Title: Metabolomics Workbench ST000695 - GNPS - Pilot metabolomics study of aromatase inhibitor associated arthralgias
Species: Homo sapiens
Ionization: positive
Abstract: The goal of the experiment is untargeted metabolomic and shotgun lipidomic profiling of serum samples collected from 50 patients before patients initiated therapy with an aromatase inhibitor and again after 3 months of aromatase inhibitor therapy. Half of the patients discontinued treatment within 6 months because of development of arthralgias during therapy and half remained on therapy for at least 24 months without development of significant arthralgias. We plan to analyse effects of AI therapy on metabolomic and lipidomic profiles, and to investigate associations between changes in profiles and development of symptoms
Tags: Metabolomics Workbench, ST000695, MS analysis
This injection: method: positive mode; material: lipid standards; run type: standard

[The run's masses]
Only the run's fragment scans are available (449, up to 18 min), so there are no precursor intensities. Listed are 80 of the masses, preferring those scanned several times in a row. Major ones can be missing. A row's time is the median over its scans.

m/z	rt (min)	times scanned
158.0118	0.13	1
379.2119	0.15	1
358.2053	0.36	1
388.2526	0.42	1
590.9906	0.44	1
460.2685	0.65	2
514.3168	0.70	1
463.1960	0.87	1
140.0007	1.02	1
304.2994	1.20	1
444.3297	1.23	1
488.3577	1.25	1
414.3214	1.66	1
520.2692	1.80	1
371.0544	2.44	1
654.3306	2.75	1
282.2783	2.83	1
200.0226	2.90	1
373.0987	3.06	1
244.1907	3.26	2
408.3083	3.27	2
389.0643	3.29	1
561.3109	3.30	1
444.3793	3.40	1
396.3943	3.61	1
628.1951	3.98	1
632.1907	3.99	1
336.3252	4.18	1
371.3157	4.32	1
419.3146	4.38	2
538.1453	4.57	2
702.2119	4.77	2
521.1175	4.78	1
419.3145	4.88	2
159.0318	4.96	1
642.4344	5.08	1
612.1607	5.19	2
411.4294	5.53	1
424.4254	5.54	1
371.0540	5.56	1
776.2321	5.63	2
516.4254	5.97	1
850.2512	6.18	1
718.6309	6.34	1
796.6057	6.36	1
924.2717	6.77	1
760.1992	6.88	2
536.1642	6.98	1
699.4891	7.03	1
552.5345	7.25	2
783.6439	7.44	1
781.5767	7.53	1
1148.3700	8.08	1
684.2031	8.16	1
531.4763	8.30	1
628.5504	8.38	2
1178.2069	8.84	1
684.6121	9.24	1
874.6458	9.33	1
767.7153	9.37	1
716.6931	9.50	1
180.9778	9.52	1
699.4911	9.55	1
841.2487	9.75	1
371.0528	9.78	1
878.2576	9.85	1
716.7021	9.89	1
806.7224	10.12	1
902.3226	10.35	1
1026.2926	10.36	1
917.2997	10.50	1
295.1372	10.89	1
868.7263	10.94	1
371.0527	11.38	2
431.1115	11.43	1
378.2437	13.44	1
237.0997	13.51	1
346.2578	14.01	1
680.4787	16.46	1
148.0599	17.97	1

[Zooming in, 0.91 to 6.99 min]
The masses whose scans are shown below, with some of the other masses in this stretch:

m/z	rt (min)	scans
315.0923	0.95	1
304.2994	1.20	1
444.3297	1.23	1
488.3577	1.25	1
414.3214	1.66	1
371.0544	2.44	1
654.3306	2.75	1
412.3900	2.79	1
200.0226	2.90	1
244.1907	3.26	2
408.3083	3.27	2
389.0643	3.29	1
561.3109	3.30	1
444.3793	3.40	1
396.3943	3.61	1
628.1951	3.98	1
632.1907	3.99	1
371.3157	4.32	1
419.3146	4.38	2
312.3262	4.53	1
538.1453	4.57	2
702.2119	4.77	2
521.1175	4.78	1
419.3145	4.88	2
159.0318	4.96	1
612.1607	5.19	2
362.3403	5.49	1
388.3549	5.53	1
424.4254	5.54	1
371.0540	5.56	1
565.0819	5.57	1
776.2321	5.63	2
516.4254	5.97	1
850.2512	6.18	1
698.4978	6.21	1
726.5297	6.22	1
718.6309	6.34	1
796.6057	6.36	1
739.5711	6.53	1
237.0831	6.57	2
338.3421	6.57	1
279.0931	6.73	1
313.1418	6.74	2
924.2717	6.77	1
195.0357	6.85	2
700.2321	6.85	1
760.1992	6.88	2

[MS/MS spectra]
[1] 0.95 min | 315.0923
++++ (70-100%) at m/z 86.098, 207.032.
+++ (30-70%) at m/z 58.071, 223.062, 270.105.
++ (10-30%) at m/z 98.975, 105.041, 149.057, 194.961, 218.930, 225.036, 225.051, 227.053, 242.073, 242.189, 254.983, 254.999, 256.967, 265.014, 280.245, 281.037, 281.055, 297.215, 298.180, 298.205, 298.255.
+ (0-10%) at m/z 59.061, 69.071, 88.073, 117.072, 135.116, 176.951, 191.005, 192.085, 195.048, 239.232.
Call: Low-mass fragments fit 69.071 C5H9+, 59.061 C2H7N2+. Formula: undetermined. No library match.

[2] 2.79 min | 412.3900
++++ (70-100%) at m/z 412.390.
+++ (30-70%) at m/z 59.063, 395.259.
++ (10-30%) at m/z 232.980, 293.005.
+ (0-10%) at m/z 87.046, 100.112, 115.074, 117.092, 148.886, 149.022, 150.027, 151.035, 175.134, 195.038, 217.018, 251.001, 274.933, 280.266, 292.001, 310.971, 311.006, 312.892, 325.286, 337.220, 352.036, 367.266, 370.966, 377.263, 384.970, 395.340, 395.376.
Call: Low-mass fragments fit 117.092 C6H13O2+, 100.112 C6H14N+. Formula: undetermined. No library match.

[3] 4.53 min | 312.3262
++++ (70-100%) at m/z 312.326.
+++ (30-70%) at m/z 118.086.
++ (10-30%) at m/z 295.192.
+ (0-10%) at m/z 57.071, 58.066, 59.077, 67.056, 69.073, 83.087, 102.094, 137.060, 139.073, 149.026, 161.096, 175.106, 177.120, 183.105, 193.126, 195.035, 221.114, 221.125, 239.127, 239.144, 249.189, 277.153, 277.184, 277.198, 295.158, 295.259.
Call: Best ion formula, uncertain: C20H42NO+. The call may need more than this one scan.

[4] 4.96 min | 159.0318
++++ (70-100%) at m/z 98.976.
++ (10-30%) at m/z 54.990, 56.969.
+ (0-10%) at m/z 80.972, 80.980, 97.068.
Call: Reads as inorganic or metal-containing ion.

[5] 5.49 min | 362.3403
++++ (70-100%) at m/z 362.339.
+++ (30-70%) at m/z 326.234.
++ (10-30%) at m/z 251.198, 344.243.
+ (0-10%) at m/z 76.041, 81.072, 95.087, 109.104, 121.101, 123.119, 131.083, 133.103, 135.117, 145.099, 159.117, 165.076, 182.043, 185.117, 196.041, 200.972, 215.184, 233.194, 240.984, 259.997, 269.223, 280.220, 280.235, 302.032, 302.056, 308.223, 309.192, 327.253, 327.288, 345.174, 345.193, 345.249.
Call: Low-mass fragments fit 159.117 C12H15+, 121.101 C9H13+. Formula: undetermined. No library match.

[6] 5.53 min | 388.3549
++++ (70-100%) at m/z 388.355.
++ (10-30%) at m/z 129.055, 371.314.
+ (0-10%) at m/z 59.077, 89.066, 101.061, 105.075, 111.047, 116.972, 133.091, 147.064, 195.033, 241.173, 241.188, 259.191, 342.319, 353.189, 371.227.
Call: Best ion formula, uncertain: C24H47NNaO+. Another ion of the same compound would help confirm this.

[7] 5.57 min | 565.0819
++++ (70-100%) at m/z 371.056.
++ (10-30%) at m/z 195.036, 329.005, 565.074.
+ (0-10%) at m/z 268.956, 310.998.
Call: Candidate ion formulas, none certain: C16H27N2O16P2+, score 0.26. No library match.

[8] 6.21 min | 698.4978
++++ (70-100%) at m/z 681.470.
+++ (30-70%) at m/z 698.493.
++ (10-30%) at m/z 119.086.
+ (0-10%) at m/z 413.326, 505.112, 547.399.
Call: Best ion formula, uncertain: C42H68NO7+.
Chance of each structure for C42H64O7 [M+NH4]+:
0.14 CCCCCCCCCCCCCCCCCC(=O)OCC(O)C1OC(c2ccc(C)c(C)c2)OC2COC(c3ccc(C)c(C)c3)OC21
0.86 something else
Peak formulas, by exact mass:
m/z 698.493 C42H68NO7+ precursor
m/z 681.470 C42H65O7+ (NH3 lost)
m/z 547.399 C33H55O6+
m/z 119.086 C9H11+

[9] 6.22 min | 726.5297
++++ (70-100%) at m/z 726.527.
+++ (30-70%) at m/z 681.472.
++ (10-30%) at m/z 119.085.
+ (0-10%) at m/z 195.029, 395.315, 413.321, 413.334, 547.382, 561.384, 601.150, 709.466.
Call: Neutral losses: C2H7N to 681.472. Low-mass fragments fit 119.085 C9H11+. Formula: undetermined. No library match.

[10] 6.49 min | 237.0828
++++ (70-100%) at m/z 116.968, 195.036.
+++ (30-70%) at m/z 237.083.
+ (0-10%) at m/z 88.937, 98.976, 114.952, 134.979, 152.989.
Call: Reads as inorganic or metal-containing ion.

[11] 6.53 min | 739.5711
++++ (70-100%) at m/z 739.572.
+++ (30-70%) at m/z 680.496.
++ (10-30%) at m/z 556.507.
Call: Likely formula C40H81N2O6P ([M+Na]+, ion C40H81N2NaO6P+). Class: Sphingolipids.
Peak formulas, by exact mass:
m/z 739.572 C40H81N2NaO6P+ precursor
m/z 680.496 C37H72NNaO6P+ (C3H9N lost)

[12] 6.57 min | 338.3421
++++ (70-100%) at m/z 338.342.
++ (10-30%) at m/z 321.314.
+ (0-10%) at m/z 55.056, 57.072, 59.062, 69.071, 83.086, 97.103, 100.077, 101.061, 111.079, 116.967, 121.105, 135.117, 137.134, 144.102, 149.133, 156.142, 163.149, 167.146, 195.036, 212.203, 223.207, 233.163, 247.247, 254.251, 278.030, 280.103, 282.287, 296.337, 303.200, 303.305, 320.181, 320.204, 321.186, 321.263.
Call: Composition C22H44NO+; not identified further.

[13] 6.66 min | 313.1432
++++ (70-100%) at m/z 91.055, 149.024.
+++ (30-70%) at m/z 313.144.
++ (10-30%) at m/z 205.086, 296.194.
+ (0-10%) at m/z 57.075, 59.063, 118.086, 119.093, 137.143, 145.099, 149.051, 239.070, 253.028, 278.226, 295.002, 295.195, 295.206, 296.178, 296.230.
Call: Candidate ion formulas, none certain: C19H21O4+, score 0.82. The first would be C19H20O4 as [M+H]+. Under C19H21O4+: peaks explained: 239.070 C15H11O3+, 205.086 C12H13O3+, 149.024 C8H5O3+, 91.055 C7H7+. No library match.

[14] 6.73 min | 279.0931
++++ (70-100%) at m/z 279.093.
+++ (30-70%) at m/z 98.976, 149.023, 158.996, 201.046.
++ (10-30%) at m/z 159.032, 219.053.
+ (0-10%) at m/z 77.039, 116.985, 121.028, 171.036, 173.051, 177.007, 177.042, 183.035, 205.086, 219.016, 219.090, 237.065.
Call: Composition C18H16OP+; not identified further. Much of the strong signal is not assigned to this ion.

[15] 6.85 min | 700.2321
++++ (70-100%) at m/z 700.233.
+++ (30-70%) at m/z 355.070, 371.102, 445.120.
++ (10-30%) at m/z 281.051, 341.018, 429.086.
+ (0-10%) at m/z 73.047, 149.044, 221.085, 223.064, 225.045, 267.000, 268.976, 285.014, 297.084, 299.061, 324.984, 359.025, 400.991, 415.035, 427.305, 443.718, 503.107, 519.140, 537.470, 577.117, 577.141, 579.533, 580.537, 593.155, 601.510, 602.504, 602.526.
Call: Formula: undetermined. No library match. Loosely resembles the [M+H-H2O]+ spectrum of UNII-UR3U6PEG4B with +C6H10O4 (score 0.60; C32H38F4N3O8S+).

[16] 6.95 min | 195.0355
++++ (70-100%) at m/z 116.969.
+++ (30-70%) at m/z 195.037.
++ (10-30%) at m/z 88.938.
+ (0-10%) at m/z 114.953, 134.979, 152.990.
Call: Reads as inorganic or metal-containing ion.

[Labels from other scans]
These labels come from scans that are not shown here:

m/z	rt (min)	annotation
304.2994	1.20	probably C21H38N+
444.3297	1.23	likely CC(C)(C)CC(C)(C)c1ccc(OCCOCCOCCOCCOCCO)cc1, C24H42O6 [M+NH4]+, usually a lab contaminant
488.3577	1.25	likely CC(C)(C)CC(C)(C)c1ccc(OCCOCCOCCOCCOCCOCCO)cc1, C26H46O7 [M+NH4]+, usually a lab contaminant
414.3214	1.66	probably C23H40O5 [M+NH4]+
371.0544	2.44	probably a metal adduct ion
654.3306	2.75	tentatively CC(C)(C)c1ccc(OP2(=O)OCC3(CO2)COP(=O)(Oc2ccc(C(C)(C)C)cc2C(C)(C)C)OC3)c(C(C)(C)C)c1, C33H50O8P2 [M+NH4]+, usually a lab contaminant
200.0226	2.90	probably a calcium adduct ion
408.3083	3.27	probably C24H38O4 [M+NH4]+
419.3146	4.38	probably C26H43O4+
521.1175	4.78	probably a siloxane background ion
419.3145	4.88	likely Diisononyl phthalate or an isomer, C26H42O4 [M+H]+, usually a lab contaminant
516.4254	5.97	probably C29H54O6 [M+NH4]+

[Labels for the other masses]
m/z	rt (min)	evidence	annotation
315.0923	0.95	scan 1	unknown
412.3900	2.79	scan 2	unknown
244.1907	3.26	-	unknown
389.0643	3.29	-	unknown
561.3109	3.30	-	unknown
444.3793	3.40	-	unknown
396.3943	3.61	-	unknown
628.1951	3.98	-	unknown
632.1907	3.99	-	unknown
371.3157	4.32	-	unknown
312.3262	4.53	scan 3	tentatively C20H42NO+
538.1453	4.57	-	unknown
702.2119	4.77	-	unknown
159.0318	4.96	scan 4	probably an inorganic or metal-containing ion
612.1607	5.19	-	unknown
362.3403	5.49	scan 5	unknown
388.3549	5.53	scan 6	tentatively C24H47NNaO+
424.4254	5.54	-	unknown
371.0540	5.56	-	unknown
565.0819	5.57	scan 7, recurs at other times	unknown (perhaps background, or a peak's tail)
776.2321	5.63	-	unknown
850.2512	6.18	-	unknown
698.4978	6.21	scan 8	tentatively C42H68NO7+
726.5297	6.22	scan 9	unknown
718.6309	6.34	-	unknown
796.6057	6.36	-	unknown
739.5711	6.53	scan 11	probably C40H81N2O6P [M+Na]+
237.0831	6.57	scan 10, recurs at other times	probably an inorganic or metal-containing ion (perhaps background, or a peak's tail)
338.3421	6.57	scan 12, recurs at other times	probably C22H44NO+ (perhaps background, or a peak's tail)
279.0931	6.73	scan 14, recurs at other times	probably C18H16OP+ (the spectrum may be mixed) (perhaps background, or a peak's tail)
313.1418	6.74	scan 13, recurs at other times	unknown (perhaps background, or a peak's tail)
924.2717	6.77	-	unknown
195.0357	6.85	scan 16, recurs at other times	probably an inorganic or metal-containing ion (perhaps background, or a peak's tail)
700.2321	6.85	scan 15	unknown
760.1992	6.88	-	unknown